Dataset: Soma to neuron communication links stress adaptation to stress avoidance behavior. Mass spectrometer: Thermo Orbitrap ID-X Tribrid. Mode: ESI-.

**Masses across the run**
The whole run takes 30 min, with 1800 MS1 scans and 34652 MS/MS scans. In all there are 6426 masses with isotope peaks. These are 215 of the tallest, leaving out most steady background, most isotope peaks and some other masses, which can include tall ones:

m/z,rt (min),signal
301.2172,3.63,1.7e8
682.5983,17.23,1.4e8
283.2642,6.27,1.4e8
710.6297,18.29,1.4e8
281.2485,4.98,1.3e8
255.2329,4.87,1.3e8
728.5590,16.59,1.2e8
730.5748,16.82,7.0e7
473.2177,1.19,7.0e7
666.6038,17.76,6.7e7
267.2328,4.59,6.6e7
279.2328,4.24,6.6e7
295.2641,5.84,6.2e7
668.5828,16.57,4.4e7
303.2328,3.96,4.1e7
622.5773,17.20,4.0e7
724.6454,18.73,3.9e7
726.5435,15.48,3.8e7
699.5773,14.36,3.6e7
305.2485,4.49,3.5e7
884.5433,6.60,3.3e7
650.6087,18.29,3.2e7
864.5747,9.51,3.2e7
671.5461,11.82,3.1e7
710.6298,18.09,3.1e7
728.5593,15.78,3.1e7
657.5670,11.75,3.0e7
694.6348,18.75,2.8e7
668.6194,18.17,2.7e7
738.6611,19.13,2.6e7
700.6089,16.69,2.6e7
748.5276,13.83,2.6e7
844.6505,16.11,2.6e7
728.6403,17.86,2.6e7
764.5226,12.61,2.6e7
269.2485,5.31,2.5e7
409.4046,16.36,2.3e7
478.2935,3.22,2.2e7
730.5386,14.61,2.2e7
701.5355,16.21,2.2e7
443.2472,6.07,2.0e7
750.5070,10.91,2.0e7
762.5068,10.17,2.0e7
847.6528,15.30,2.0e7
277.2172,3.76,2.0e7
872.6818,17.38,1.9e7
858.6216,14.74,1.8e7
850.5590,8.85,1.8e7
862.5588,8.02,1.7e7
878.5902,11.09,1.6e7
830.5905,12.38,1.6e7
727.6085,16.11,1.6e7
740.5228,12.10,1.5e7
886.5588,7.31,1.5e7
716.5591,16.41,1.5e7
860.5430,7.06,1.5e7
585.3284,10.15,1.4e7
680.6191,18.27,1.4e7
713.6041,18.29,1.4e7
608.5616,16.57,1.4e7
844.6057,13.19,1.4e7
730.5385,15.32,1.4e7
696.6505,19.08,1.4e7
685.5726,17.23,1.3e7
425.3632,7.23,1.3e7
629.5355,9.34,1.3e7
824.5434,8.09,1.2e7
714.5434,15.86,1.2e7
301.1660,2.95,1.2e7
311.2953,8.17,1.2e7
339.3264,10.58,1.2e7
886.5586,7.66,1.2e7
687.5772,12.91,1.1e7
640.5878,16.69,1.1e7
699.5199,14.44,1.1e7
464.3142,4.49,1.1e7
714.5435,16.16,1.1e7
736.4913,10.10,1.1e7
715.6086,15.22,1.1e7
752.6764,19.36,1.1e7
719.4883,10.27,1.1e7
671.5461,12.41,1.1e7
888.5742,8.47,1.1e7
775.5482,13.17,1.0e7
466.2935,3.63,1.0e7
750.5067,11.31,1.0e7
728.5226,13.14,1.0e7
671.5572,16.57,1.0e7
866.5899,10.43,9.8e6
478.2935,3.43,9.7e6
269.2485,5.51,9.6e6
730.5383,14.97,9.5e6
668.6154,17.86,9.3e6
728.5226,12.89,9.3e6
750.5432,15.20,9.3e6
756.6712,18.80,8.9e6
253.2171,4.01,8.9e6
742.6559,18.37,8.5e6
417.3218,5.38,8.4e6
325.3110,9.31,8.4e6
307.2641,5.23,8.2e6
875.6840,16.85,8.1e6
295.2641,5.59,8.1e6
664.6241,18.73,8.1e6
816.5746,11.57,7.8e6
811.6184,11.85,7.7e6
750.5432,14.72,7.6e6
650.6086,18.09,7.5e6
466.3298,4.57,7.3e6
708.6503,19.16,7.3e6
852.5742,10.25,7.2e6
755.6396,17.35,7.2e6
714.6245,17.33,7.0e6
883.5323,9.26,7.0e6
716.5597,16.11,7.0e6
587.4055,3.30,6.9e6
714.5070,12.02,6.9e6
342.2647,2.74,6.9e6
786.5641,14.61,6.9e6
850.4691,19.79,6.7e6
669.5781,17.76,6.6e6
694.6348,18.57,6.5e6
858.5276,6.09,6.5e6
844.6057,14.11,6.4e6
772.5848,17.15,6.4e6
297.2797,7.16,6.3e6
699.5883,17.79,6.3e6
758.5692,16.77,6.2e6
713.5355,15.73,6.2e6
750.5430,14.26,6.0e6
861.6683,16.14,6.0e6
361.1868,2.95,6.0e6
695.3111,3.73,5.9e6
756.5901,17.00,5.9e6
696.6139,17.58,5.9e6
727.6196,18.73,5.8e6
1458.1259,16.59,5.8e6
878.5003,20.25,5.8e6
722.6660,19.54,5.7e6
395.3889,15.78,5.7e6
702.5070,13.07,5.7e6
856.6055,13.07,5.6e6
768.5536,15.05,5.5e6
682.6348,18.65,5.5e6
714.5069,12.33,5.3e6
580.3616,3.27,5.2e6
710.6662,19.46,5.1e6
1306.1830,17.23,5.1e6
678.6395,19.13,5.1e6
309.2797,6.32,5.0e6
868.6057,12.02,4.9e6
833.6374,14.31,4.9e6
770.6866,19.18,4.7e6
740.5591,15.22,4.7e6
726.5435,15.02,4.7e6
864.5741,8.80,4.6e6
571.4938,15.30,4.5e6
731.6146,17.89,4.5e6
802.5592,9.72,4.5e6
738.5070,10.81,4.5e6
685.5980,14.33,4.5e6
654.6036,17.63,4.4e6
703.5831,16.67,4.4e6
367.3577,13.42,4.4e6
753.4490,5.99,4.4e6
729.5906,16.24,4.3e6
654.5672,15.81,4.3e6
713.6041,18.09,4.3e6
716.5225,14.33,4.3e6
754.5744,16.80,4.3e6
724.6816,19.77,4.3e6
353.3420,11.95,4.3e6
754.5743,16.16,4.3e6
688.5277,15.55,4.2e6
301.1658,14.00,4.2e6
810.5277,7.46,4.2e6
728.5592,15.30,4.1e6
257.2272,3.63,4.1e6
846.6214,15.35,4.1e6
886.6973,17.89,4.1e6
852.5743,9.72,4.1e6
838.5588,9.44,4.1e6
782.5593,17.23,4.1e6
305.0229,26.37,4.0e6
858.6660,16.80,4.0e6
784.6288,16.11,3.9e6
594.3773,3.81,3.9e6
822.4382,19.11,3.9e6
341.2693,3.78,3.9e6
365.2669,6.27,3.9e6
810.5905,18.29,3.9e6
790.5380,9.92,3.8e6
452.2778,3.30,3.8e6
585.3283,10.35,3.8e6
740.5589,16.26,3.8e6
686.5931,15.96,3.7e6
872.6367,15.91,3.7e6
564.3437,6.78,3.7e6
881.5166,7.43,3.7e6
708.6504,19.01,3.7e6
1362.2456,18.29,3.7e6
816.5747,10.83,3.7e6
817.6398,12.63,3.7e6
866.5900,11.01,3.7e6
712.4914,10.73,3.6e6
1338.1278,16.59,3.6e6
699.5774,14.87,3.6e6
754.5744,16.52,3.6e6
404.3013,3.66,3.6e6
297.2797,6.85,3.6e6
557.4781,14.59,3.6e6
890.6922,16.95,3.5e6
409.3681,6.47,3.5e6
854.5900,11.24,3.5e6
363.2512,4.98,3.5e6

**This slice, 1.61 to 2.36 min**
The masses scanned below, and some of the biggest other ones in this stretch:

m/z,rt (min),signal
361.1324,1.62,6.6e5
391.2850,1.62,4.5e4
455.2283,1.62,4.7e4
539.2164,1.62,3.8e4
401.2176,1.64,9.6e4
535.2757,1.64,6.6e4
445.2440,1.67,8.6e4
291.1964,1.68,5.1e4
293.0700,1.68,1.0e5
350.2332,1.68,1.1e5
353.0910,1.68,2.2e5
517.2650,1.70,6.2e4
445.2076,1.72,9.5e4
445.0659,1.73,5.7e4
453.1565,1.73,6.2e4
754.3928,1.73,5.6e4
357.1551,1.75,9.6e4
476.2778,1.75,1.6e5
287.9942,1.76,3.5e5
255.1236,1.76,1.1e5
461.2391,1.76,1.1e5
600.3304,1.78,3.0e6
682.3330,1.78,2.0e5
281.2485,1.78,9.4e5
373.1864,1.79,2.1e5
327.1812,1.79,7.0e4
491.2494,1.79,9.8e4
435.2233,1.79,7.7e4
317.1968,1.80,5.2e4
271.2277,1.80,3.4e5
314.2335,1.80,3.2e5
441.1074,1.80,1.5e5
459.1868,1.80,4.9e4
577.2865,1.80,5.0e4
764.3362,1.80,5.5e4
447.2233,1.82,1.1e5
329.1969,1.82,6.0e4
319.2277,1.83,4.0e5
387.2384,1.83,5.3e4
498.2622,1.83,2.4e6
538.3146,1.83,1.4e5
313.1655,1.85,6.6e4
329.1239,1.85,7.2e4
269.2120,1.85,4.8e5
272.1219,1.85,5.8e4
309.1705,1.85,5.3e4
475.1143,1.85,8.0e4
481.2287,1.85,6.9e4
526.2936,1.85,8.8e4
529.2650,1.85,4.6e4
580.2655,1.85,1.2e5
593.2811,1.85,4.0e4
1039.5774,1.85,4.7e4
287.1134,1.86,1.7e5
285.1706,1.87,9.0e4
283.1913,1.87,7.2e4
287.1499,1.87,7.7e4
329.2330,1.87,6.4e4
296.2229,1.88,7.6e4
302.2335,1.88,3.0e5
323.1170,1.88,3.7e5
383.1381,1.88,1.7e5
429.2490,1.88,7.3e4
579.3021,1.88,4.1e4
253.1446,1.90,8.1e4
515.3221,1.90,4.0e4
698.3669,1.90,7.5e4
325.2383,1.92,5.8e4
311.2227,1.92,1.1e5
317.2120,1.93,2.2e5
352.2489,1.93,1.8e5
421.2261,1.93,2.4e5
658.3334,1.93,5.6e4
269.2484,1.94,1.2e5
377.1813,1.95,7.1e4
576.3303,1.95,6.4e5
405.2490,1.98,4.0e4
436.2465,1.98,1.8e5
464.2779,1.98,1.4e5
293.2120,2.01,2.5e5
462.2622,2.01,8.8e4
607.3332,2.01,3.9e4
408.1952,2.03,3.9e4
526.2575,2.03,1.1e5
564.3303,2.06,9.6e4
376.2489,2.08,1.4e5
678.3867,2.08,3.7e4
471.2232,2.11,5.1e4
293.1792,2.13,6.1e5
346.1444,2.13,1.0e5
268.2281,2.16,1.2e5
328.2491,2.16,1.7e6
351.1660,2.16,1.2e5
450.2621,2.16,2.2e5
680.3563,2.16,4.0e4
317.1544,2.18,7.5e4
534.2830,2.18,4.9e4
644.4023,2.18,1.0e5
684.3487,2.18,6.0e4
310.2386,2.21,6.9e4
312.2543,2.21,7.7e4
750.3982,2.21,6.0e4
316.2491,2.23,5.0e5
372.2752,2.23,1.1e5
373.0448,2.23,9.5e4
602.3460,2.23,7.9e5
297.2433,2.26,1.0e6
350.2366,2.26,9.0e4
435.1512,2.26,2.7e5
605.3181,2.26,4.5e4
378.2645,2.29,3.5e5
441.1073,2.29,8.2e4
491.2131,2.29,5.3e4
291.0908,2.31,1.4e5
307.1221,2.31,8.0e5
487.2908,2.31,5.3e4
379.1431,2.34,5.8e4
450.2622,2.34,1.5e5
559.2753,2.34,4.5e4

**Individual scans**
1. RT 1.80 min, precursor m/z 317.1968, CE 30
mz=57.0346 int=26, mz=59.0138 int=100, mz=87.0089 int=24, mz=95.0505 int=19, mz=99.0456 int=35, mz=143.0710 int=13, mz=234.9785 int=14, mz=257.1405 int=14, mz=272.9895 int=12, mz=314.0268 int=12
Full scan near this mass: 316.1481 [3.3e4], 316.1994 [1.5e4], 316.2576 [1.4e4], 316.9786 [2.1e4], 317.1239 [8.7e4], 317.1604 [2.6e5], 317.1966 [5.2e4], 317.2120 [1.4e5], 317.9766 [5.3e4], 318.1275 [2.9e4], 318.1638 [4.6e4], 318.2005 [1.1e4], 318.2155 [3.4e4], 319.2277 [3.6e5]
The ion is C16H29O6-. Confidence 0.98.
Fragment ions:
m/z 57.0346 C3H5O-
m/z 59.0138 C2H3O2-
m/z 87.0089 C3H3O3-
m/z 95.0505 C6H7O-
m/z 99.0456 C5H7O2-
m/z 143.0710 C7H11O3-

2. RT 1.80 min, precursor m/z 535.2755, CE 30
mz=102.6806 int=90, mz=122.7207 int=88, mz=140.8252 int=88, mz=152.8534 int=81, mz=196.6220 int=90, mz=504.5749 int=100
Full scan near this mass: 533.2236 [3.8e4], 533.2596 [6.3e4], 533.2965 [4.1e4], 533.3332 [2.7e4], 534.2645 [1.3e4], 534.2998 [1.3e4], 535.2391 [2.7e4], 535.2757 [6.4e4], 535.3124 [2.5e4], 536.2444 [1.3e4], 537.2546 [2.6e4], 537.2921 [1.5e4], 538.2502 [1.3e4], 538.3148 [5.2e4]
Best ion formula, uncertain: C25H43O12-. Another ion of the same compound would help confirm this. Much of the strong signal is not assigned to this ion.

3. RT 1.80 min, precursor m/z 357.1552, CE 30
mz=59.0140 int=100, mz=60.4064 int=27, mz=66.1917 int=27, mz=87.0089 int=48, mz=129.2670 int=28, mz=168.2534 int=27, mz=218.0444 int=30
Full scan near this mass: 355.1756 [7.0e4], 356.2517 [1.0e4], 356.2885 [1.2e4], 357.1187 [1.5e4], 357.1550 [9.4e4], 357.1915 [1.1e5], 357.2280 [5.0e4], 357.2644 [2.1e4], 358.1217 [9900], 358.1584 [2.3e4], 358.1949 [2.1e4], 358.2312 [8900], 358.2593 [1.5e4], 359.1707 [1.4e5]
Best ion formula, uncertain: C17H25O8-. Confidence 0.64. The spectrum may be mixed.
Fragment ions:
m/z 59.0140 C2H3O2-
m/z 87.0089 C3H3O3-

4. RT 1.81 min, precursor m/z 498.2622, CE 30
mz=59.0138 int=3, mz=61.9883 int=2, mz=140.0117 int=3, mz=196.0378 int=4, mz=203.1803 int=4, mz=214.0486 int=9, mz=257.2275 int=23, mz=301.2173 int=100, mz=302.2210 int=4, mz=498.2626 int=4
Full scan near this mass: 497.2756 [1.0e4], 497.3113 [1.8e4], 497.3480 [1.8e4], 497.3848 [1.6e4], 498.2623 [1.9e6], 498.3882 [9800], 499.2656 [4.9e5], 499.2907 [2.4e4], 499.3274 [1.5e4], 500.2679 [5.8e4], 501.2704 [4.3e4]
Level 3: LPE 20:5 | C25H42NO7P | [M-H]-.
Fragment ions:
m/z 214.0486 C5H13NO6P-
m/z 257.2275 C19H29-
m/z 301.2173 C20H29O2-
m/z 498.2626 precursor

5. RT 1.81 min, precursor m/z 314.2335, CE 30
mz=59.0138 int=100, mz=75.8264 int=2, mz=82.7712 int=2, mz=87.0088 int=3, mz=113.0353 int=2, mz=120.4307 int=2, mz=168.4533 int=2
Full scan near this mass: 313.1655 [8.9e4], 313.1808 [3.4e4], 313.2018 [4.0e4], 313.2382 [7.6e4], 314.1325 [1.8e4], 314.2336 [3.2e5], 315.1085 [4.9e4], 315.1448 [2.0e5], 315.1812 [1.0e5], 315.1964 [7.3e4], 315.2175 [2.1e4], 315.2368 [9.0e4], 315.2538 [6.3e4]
The ion is C17H32NO4-. This scan alone may not settle the call. Confidence 0.95.
Fragment ions:
m/z 59.0138 C2H3O2-

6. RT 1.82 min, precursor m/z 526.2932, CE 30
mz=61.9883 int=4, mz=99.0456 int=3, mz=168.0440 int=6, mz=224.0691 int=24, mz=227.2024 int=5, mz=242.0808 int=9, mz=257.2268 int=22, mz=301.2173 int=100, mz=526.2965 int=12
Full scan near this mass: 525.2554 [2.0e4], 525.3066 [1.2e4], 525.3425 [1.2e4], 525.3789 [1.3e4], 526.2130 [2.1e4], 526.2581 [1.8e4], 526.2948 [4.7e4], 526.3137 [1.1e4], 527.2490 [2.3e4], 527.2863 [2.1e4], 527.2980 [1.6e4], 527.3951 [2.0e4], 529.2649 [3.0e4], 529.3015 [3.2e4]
The ion is C27H45NO7P-. Confidence 0.99. Likely class: Glycerophospholipids.
Fragment ions:
m/z 224.0691 C7H15NO5P-
m/z 227.2024 C14H27O2-
m/z 257.2268 C19H29-
m/z 301.2173 C20H29O2-
m/z 526.2965 precursor

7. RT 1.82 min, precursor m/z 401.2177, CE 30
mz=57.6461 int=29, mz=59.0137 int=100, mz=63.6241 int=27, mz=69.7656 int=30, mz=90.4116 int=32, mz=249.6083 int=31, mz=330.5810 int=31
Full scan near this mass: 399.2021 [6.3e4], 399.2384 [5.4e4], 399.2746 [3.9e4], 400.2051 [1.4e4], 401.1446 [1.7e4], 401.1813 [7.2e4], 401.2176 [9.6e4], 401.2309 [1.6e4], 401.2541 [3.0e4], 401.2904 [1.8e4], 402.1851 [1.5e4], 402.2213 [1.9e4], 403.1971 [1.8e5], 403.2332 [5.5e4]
The ion is C20H33O8-. This scan alone may not settle the call. Much of the strong signal is not assigned to this ion. The spectrum may be mixed.

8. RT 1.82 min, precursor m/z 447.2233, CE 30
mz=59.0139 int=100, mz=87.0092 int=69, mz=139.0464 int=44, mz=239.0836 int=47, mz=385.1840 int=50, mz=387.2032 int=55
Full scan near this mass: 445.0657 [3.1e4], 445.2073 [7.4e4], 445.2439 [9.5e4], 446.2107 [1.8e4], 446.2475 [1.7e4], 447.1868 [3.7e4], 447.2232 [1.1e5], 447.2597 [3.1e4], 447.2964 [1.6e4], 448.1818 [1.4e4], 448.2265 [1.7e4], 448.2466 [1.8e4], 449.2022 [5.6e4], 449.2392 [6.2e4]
The ion is C21H35O10-. This scan alone may not settle the call. Confidence 0.90.
Fragment ions:
m/z 59.0139 C2H3O2-
m/z 87.0092 C3H3O3-
m/z 387.2032 C19H31O8- (loss of C2H4O2)

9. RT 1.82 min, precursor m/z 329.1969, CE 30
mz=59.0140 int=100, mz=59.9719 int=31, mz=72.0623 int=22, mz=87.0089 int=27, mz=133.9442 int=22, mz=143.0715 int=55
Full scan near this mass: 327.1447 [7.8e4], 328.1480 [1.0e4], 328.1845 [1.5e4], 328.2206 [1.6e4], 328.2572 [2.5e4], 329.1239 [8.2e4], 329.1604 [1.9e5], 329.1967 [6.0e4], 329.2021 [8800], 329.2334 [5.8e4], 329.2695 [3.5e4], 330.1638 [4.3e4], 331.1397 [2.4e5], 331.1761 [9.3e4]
Best ion formula, uncertain: C17H29O6-. Confidence 0.62. The spectrum may be mixed.
Fragment ions:
m/z 59.0140 C2H3O2-
m/z 87.0089 C3H3O3-
m/z 143.0715 C7H11O3-

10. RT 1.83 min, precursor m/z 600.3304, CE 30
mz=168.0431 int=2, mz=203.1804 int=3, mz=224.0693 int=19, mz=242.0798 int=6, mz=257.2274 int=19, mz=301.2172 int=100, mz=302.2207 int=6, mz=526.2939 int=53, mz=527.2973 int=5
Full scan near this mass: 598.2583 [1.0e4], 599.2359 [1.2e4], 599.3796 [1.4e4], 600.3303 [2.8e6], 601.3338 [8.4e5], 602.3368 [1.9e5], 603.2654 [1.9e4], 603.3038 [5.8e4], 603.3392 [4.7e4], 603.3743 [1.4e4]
A weak lead: LPC 20:5, C28H48NO7P, [M+CH3COO]-. Confidence 0.52.
Fragment ions:
m/z 224.0693 C7H15NO5P-
m/z 242.0798 C7H17NO6P-
m/z 257.2274 C19H29-
m/z 301.2172 C20H29O2-
m/z 526.2939 C27H45NO7P- (loss of C3H6O2)

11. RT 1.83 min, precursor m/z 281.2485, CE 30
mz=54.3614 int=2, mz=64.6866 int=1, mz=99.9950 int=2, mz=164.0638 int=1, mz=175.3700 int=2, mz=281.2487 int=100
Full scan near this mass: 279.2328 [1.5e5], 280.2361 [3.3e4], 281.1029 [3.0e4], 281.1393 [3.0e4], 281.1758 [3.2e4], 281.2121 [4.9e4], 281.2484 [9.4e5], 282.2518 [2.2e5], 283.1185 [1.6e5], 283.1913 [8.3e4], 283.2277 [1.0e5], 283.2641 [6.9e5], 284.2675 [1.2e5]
Best ion formula, uncertain: C18H33O2-. This scan alone may not settle the call.

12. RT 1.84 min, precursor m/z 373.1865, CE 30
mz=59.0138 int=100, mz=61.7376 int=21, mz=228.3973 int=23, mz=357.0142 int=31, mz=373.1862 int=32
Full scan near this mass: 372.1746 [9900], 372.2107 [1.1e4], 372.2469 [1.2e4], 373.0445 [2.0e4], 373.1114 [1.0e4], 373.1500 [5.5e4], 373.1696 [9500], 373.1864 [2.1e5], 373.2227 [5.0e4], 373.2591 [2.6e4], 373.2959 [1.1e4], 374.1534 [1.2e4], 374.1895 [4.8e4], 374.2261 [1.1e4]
The ion is C18H29O8-. This scan alone may not settle the call. Confidence 0.91.
Fragment ions:
m/z 59.0138 C2H3O2-
m/z 373.1862 precursor

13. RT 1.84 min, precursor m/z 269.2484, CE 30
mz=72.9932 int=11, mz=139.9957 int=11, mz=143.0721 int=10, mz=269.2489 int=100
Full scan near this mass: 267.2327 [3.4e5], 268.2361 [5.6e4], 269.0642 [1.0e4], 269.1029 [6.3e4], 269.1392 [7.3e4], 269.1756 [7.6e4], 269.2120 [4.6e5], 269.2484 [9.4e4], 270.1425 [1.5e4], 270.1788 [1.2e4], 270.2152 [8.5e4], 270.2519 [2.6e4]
Best ion formula, uncertain: C17H33O2-. This scan alone may not settle the call. The spectrum may be mixed.

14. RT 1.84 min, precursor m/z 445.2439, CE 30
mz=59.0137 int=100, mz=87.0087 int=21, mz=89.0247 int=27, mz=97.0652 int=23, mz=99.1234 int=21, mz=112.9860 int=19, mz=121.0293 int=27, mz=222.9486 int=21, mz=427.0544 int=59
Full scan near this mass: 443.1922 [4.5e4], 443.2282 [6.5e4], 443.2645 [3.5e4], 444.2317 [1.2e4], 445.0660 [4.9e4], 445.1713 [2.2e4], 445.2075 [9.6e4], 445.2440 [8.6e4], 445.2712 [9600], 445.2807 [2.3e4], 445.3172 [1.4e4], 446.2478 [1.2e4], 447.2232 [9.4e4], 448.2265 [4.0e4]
Best ion formula, uncertain: C22H37O9-. This scan alone may not settle the call. Confidence 0.70. The spectrum may be mixed.
Fragment ions:
m/z 59.0137 C2H3O2-
m/z 87.0087 C3H3O3-
m/z 89.0247 C3H5O3-
m/z 97.0652 C6H9O-
m/z 121.0293 C7H5O2-

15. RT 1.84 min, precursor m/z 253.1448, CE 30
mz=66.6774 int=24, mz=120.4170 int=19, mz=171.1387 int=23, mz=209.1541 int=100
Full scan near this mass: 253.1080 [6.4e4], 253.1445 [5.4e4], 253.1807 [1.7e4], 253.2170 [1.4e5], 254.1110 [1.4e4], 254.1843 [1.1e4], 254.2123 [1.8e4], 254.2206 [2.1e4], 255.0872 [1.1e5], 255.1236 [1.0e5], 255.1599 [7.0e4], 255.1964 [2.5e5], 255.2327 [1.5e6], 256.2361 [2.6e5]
The ion is C14H21O4-. This scan alone may not settle the call. Confidence 0.98. The spectrum may be mixed.
Fragment ions:
m/z 171.1387 C10H19O2- (loss of C4H2O2)
m/z 209.1541 C13H21O2- (loss of CO2)

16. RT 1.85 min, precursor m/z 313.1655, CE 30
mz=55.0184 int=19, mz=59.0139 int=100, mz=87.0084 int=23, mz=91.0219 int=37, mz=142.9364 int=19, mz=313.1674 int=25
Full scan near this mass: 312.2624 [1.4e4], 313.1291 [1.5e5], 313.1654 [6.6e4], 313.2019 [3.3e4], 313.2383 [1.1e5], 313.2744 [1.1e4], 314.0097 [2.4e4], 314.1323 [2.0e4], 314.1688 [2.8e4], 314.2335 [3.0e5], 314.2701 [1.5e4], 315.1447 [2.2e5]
Not annotated. The spectrum may be mixed.

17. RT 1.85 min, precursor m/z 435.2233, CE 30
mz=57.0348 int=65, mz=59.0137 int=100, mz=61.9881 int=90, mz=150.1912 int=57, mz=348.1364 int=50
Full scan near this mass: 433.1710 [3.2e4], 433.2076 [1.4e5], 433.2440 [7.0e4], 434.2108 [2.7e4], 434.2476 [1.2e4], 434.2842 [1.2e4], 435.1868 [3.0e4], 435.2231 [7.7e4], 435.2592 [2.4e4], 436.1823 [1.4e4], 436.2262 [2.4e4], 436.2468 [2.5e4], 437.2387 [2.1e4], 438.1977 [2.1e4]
Best ion formula, uncertain: C20H35O10-. This scan alone may not settle the call. Much of the strong signal is not assigned to this ion.

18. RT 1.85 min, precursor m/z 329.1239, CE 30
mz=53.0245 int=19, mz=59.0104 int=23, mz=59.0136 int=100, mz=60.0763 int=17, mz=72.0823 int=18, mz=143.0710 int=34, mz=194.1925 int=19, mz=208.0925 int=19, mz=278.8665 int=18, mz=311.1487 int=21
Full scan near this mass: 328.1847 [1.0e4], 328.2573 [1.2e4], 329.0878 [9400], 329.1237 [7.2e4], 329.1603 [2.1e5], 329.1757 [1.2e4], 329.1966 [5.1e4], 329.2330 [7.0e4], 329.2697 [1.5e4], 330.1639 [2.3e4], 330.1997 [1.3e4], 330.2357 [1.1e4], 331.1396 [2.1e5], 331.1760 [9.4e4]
Best ion formula, uncertain: C15H21O8-. This scan alone may not settle the call. The spectrum may be mixed.

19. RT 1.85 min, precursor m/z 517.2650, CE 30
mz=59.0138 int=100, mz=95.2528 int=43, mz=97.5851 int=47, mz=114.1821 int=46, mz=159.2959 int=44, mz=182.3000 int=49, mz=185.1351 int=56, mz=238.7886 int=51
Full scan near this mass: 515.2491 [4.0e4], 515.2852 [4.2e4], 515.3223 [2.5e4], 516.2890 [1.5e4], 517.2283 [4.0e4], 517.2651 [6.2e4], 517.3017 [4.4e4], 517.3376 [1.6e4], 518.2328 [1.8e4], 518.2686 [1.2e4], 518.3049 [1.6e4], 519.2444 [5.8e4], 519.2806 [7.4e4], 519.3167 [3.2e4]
Best ion formula, uncertain: C25H41O11-. Another ion of the same compound would help confirm this. Much of the strong signal is not assigned to this ion. The spectrum may be mixed.

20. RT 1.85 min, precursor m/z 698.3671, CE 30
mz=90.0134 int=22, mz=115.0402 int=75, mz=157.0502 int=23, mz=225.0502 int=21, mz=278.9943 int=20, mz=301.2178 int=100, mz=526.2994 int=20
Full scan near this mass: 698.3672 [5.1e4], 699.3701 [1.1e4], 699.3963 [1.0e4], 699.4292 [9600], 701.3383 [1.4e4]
Unknown.

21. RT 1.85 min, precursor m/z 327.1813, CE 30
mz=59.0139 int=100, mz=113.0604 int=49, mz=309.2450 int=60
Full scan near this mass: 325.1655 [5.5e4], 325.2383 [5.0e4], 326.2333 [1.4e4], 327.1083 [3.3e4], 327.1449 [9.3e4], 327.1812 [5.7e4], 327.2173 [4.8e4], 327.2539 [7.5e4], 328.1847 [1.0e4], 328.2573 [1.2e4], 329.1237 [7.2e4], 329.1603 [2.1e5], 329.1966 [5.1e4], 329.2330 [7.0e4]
Best ion formula, uncertain: C17H27O6-. Confidence 0.74. The spectrum may be mixed.
Fragment ions:
m/z 59.0139 C2H3O2-
m/z 113.0604 C6H9O2-

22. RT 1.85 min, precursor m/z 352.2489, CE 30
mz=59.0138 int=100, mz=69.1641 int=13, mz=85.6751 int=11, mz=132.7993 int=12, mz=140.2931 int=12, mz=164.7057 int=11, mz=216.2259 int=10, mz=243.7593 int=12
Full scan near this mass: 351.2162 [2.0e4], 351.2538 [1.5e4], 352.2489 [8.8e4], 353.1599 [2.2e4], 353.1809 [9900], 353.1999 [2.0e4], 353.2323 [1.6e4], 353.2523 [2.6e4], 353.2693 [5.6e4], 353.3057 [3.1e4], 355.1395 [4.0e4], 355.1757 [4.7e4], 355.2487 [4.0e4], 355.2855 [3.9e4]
Ion C20H34NO4-, likely [M-H]- of C20H35NO4; structure open. Confidence 0.73.
Fragment ions:
m/z 59.0138 C2H3O2-

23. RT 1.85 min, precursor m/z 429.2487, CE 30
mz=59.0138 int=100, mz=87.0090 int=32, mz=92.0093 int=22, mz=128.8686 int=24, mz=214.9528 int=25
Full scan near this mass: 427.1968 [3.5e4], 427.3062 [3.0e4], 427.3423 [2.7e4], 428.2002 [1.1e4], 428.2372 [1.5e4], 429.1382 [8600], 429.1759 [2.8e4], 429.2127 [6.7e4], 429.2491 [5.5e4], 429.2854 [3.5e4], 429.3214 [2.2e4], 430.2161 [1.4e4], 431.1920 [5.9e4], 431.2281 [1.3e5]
The ion is C22H37O8-. Confidence 0.91.
Fragment ions:
m/z 59.0138 C2H3O2-
m/z 87.0090 C3H3O3-

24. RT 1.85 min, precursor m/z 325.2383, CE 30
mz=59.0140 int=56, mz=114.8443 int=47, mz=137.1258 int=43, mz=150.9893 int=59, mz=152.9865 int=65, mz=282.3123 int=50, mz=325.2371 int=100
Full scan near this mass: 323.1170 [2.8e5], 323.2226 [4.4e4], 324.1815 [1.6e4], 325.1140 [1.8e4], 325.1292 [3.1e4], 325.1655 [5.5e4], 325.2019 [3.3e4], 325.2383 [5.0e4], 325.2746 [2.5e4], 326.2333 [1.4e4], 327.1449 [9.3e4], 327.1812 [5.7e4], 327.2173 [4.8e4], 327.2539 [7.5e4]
Best ion formula, uncertain: C19H33O4-. This scan alone may not settle the call. The spectrum may be mixed.

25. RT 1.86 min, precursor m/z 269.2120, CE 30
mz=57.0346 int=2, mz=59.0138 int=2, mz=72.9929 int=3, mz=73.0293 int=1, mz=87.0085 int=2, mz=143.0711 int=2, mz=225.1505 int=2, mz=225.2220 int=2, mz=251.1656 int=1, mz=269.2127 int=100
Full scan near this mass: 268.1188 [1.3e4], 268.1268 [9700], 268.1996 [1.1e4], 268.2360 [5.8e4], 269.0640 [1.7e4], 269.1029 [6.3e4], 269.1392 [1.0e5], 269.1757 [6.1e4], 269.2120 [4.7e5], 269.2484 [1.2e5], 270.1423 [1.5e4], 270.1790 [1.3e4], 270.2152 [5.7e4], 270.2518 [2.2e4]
Ion C16H29O3-, likely [M-H]- of C16H30O3; structure open. Confidence 0.87.
Fragment ions:
m/z 57.0346 C3H5O-
m/z 59.0138 C2H3O2-
m/z 72.9929 C2HO3-
m/z 73.0293 C3H5O2-
m/z 87.0085 C3H3O3-
m/z 143.0711 C7H11O3-
m/z 225.2220 C15H29O- (loss of CO2)
m/z 269.2127 precursor

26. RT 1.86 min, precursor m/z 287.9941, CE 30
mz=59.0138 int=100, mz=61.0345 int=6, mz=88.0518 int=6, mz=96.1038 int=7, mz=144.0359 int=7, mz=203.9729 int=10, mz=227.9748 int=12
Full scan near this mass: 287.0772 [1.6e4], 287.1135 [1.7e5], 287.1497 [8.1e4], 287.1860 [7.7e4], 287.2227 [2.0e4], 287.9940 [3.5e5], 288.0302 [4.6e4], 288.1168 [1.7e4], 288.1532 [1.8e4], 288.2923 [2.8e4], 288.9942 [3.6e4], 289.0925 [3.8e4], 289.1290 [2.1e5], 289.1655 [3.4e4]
Candidate ion formulas, none certain: C8H8N3O5P2- 0.37.

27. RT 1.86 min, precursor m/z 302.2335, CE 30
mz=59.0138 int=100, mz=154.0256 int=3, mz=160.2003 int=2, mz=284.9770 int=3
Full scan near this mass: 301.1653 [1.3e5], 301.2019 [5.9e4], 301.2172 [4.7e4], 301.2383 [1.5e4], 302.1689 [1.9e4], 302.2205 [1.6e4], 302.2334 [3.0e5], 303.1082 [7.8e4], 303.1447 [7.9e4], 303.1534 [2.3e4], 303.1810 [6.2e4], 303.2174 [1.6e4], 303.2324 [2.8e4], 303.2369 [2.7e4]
Best ion formula, uncertain: C16H32NO4-. Confidence 0.72.
Fragment ions:
m/z 59.0138 C2H3O2-

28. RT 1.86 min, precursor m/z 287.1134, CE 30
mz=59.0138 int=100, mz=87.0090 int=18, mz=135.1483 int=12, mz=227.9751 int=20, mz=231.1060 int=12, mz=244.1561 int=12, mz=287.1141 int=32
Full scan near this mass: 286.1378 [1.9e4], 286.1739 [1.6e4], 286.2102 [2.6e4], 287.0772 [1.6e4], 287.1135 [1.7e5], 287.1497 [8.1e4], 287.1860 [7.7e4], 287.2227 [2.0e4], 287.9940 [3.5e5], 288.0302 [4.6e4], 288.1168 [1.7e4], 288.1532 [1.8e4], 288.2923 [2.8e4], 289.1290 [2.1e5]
Best ion formula, uncertain: C13H19O7-. Confidence 0.56. The spectrum may be mixed.
Fragment ions:
m/z 59.0138 C2H3O2-
m/z 87.0090 C3H3O3-
m/z 287.1141 precursor

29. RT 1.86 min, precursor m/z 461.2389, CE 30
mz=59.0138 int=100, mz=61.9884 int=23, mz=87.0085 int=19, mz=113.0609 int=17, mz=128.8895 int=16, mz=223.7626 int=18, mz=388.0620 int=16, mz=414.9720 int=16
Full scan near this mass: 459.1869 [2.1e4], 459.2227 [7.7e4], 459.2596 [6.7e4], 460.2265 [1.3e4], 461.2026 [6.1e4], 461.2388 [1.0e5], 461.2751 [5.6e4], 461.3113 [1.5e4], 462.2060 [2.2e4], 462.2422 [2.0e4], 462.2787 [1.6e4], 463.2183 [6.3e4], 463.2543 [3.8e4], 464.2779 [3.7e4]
Best ion formula, uncertain: C22H37O10-. Confidence 0.66. The spectrum may be mixed.
Fragment ions:
m/z 59.0138 C2H3O2-
m/z 87.0085 C3H3O3-
m/z 113.0609 C6H9O2-

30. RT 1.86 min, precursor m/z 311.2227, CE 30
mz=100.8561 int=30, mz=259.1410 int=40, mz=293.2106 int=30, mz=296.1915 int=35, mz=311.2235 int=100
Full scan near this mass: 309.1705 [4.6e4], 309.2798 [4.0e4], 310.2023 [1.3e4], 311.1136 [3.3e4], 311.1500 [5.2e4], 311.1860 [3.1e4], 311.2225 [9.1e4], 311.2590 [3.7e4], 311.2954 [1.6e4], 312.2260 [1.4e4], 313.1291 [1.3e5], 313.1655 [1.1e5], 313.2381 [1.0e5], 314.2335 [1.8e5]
The ion is C18H31O4-. This scan alone may not settle the call. The spectrum may be mixed.

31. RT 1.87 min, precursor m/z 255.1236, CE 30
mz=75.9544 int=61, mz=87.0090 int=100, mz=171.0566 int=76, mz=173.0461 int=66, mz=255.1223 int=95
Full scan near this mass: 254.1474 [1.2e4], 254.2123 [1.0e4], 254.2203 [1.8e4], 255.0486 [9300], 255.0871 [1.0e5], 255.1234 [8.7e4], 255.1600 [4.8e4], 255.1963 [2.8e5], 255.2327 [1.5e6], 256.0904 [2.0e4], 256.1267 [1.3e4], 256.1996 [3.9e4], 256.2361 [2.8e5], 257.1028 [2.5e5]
The ion is C13H19O5-. This scan alone may not settle the call. Confidence 0.91. The spectrum may be mixed.
Ranked candidates for C12H18O3 [M+HCOO]-:
CC1C(=O)CCC2(C)C(=O)CCCC12O 0.15
other 0.85
Fragment ions:
m/z 87.0090 C3H3O3-
m/z 173.0461 C7H9O5- (loss of C6H10)
m/z 255.1223 precursor

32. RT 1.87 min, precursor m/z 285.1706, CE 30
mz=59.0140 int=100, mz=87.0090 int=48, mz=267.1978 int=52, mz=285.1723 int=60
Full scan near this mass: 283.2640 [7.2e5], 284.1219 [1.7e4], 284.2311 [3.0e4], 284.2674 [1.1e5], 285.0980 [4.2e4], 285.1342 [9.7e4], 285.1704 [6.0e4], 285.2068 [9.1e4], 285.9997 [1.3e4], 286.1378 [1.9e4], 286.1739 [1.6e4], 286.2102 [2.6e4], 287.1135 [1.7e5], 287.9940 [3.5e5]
Best ion formula, uncertain: C15H25O5-. Confidence 0.62. The spectrum may be mixed.
Fragment ions:
m/z 59.0140 C2H3O2-
m/z 87.0090 C3H3O3-
m/z 285.1723 precursor

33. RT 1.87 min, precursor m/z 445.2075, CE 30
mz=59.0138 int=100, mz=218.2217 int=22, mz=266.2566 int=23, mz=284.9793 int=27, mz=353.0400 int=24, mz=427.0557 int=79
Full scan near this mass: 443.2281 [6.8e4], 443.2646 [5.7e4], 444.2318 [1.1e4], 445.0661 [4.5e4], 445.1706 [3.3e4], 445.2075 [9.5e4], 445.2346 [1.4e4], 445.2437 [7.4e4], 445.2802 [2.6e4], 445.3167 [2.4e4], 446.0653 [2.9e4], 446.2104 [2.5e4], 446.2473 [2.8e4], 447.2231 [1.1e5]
Best ion formula, uncertain: C21H33O10-. Another ion of the same compound would help confirm this. Much of the strong signal is not assigned to this ion. The spectrum may be mixed.

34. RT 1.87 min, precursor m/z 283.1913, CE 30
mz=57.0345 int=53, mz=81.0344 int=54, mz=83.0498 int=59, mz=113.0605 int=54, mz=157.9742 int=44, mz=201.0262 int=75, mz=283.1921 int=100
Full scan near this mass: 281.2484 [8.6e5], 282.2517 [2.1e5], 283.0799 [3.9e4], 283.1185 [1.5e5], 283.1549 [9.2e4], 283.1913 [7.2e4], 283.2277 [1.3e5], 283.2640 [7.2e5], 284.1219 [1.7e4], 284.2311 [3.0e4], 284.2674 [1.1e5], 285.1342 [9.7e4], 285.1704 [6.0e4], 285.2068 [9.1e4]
Best ion formula, uncertain: C16H27O4-. Confidence 0.60. The spectrum may be mixed.
Ranked candidates for C16H28O4 [M-H]-:
6-[(Z)-dec-4-enoxy]-6-oxohexanoic acid, CCCCCC=CCCCOC(=O)CCCCC(=O)O 0.28
other 0.72
Fragment ions:
m/z 57.0345 C3H5O-
m/z 81.0344 C5H5O-
m/z 83.0498 C5H7O-
m/z 113.0605 C6H9O2-
m/z 283.1921 precursor

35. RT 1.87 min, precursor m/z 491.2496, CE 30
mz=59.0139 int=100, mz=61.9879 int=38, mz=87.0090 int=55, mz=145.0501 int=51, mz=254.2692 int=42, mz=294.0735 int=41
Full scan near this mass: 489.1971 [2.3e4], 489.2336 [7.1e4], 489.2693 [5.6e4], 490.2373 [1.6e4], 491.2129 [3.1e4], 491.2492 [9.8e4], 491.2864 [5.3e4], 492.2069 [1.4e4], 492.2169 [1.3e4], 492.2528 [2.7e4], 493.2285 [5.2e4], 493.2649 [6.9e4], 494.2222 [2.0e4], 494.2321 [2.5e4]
Best ion formula, uncertain: C23H39O11-. Another ion of the same compound would help confirm this. Confidence 0.88.
Fragment ions:
m/z 59.0139 C2H3O2-
m/z 87.0090 C3H3O3-
m/z 145.0501 C6H9O4-

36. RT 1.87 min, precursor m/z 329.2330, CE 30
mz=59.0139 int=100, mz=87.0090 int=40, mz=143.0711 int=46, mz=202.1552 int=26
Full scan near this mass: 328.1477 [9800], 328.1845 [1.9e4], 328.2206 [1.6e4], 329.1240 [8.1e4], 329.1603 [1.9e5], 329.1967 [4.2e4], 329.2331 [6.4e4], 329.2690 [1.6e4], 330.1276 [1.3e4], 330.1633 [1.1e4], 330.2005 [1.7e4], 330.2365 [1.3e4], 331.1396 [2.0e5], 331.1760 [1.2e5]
Best ion formula, uncertain: C18H33O5-. Confidence 0.57. The spectrum may be mixed.
Fragment ions:
m/z 59.0139 C2H3O2-
m/z 87.0090 C3H3O3-
m/z 143.0711 C7H11O3-

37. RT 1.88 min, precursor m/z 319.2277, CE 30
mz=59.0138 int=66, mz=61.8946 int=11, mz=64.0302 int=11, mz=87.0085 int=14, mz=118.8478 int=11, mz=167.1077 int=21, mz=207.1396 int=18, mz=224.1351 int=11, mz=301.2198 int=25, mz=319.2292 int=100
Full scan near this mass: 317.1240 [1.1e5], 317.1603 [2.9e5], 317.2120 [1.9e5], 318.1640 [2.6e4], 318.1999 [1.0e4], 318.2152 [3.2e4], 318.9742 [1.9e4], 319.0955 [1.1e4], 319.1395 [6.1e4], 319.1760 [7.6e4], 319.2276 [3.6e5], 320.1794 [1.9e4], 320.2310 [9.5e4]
Ion C20H31O3-, likely [M-H]- of C20H32O3; structure open. Confidence 0.95.
Fragment ions:
m/z 59.0138 C2H3O2-
m/z 87.0085 C3H3O3-
m/z 167.1077 C10H15O2-
m/z 207.1396 C13H19O2-
m/z 319.2292 precursor

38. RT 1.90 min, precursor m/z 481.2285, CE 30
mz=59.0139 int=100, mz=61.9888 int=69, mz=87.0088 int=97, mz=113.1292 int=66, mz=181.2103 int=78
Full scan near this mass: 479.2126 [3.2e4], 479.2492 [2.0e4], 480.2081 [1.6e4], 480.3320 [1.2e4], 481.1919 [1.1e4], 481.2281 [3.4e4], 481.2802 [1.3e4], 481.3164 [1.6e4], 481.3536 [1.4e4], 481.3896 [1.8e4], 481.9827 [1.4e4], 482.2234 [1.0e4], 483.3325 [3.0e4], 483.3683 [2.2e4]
Best ion formula, uncertain: C21H37O12-. Another ion of the same compound would help confirm this. Much of the strong signal is not assigned to this ion. The spectrum may be mixed.

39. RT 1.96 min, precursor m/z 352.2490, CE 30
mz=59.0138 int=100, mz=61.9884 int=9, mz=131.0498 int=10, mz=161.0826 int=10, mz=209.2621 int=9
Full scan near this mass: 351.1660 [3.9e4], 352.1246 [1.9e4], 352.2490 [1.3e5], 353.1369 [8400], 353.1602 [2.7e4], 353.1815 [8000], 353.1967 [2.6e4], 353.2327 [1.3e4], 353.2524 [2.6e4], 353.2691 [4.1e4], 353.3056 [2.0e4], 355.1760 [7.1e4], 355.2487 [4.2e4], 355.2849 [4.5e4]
The ion is C20H34NO4-. Confidence 0.96.
Fragment ions:
m/z 59.0138 C2H3O2-
m/z 131.0498 C9H7O-
m/z 161.0826 C7H13O4-

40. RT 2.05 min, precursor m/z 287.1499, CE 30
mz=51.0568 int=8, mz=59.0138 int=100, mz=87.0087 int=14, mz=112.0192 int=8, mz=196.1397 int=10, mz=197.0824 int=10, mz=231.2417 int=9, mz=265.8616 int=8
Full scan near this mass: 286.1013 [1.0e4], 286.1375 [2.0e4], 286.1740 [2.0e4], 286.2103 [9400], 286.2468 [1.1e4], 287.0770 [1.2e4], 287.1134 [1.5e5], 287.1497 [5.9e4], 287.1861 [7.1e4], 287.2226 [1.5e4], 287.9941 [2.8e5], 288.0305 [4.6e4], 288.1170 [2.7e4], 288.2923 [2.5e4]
Ion C14H23O6-, likely [M-H]- of C14H24O6; structure open. Confidence 0.76. The spectrum may be mixed.
Fragment ions:
m/z 59.0138 C2H3O2-
m/z 87.0087 C3H3O3-
m/z 197.0824 C10H13O4- (loss of C4H10O2)

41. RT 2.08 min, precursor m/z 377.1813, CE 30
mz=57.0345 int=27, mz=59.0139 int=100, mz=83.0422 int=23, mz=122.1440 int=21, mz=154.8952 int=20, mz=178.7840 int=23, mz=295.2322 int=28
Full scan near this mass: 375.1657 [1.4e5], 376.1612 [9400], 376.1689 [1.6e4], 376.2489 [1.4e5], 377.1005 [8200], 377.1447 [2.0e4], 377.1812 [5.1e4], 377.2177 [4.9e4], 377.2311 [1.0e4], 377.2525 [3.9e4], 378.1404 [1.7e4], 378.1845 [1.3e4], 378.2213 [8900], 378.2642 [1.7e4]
Best ion formula, uncertain: C17H29O9-. This scan alone may not settle the call. Confidence 0.87. The spectrum may be mixed.
Fragment ions:
m/z 57.0345 C3H5O-
m/z 59.0139 C2H3O2-

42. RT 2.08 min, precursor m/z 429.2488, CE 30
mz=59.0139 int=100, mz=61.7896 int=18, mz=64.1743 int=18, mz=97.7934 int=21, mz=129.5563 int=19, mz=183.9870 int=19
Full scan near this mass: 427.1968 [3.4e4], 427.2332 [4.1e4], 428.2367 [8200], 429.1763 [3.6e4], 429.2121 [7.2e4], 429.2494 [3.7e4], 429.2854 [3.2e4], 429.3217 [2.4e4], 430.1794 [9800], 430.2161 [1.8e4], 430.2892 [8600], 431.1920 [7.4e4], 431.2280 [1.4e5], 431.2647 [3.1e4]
Best ion formula, uncertain: C22H37O8-. This scan alone may not settle the call. Confidence 0.86. The spectrum may be mixed.
Fragment ions:
m/z 59.0139 C2H3O2-

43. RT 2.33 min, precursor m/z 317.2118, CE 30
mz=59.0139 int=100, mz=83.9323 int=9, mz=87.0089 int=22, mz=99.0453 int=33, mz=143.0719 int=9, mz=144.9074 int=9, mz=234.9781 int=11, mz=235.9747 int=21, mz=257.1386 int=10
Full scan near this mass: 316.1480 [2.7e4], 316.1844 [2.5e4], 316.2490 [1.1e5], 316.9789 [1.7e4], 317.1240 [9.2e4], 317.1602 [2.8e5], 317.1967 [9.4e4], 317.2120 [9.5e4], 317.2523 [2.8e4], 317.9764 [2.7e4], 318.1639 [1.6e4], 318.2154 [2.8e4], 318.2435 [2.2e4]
Best ion formula, uncertain: C20H29O3-. Confidence 0.85. The spectrum may be mixed.
Fragment ions:
m/z 59.0139 C2H3O2-
m/z 87.0089 C3H3O3-
m/z 99.0453 C5H7O2-
m/z 143.0719 C7H11O3-

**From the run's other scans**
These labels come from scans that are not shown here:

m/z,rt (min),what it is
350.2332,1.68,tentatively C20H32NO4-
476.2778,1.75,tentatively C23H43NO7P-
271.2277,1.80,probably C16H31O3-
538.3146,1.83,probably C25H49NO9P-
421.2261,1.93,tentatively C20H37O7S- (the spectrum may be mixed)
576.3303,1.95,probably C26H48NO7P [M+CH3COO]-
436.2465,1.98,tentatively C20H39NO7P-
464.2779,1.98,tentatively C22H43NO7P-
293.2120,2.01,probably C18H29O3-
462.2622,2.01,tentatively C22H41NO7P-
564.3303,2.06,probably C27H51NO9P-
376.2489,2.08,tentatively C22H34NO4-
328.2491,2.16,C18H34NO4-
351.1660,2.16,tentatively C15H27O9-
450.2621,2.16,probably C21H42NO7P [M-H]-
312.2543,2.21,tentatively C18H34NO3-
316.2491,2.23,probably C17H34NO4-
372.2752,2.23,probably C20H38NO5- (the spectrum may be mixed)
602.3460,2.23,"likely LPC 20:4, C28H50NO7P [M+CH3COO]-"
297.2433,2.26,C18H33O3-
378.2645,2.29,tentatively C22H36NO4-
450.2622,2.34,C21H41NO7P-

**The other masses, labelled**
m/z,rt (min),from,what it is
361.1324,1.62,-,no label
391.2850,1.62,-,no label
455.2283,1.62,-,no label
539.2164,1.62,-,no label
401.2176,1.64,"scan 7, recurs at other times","probably C20H33O8- (the spectrum may be mixed) (perhaps background, or a peak's tail)"
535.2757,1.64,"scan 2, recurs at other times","tentatively C25H43O12- (the spectrum may be mixed) (perhaps background, or a peak's tail)"
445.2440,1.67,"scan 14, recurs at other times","tentatively C22H37O9- (the spectrum may be mixed) (perhaps background, or a peak's tail)"
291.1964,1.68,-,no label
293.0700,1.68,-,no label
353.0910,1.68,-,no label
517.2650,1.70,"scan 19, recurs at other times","tentatively C25H41O11- (the spectrum may be mixed) (perhaps background, or a peak's tail)"
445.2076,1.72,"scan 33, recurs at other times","tentatively C21H33O10- (the spectrum may be mixed) (perhaps background, or a peak's tail)"
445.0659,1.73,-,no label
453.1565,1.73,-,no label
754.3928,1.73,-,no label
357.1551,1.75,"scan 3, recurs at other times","tentatively C17H25O8- (the spectrum may be mixed) (perhaps background, or a peak's tail)"
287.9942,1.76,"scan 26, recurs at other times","no label (perhaps background, or a peak's tail)"
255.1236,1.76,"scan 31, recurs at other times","probably C13H19O5- (the spectrum may be mixed) (perhaps background, or a peak's tail)"
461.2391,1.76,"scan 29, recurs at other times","tentatively C22H37O10- (the spectrum may be mixed) (perhaps background, or a peak's tail)"
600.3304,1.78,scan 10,"tentatively LPC 20:5, C28H48NO7P [M+CH3COO]-"
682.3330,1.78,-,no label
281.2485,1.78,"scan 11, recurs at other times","tentatively C18H33O2- (perhaps background, or a peak's tail)"
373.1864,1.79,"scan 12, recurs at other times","probably C18H29O8- (perhaps background, or a peak's tail)"
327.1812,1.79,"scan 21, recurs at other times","tentatively C17H27O6- (the spectrum may be mixed) (perhaps background, or a peak's tail)"
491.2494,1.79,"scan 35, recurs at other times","tentatively C23H39O11- (perhaps background, or a peak's tail)"
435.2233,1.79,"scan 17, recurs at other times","tentatively C20H35O10- (the spectrum may be mixed) (perhaps background, or a peak's tail)"
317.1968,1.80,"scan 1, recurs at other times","C16H29O6- (perhaps background, or a peak's tail)"
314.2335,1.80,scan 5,probably C17H32NO4-
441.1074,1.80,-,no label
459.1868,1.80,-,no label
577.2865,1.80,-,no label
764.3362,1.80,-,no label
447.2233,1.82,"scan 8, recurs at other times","probably C21H35O10- (perhaps background, or a peak's tail)"
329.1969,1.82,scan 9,tentatively C17H29O6- (the spectrum may be mixed)
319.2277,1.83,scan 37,probably C20H32O3 [M-H]-
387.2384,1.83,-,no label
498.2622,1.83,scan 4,"LPE 20:5, C25H42NO7P [M-H]-"
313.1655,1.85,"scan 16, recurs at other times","no label (perhaps background, or a peak's tail)"
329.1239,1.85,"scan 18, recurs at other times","tentatively C15H21O8- (the spectrum may be mixed) (perhaps background, or a peak's tail)"
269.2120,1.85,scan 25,probably C16H30O3 [M-H]-
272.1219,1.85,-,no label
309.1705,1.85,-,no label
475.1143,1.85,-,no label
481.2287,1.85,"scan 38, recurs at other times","tentatively C21H37O12- (the spectrum may be mixed) (perhaps background, or a peak's tail)"
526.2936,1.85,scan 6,C27H45NO7P-
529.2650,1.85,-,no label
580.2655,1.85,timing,probably [M-H+CH3COONa]- of the molecule that gives 498.2622 (LPE 20:5)
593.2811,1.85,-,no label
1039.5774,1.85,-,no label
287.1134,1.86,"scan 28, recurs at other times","tentatively C13H19O7- (the spectrum may be mixed) (perhaps background, or a peak's tail)"
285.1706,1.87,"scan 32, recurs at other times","tentatively C15H25O5- (the spectrum may be mixed) (perhaps background, or a peak's tail)"
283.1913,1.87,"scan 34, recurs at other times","tentatively C16H27O4- (the spectrum may be mixed) (perhaps background, or a peak's tail)"
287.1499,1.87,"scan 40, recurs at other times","probably C14H24O6 [M-H]- (the spectrum may be mixed) (perhaps background, or a peak's tail)"
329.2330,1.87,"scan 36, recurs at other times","tentatively C18H33O5- (the spectrum may be mixed) (perhaps background, or a peak's tail)"
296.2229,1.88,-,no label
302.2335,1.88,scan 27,tentatively C16H32NO4-
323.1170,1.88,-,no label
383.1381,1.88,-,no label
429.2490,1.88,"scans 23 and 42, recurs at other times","C22H37O8- (perhaps background, or a peak's tail)"
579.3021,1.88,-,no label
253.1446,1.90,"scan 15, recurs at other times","probably C14H21O4- (the spectrum may be mixed) (perhaps background, or a peak's tail)"
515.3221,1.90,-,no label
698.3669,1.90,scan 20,no label
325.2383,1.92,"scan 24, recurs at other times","tentatively C19H33O4- (the spectrum may be mixed) (perhaps background, or a peak's tail)"
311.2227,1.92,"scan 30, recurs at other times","probably C18H31O4- (the spectrum may be mixed) (perhaps background, or a peak's tail)"
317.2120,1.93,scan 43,tentatively C20H29O3- (the spectrum may be mixed)
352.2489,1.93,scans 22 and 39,probably C20H35NO4 [M-H]-
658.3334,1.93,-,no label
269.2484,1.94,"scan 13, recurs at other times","tentatively C17H33O2- (the spectrum may be mixed) (perhaps background, or a peak's tail)"
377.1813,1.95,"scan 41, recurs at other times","tentatively C17H29O9- (the spectrum may be mixed) (perhaps background, or a peak's tail)"
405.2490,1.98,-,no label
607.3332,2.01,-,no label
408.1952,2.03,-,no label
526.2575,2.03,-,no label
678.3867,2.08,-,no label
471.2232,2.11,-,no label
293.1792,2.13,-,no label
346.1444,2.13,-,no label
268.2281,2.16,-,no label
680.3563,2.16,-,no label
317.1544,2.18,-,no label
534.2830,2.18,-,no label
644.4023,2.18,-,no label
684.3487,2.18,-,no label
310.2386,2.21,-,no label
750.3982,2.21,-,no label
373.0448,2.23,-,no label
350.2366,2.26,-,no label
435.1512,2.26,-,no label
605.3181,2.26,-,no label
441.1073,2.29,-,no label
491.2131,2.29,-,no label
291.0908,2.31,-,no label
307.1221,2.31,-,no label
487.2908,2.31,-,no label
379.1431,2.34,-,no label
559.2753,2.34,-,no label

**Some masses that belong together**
- At 1.83 min, 2 masses probably come from one molecule, LPE 20:5 (C25H42NO7P): 498.2622 [M-H]- and 580.2655 [M-H+CH3COONa]-.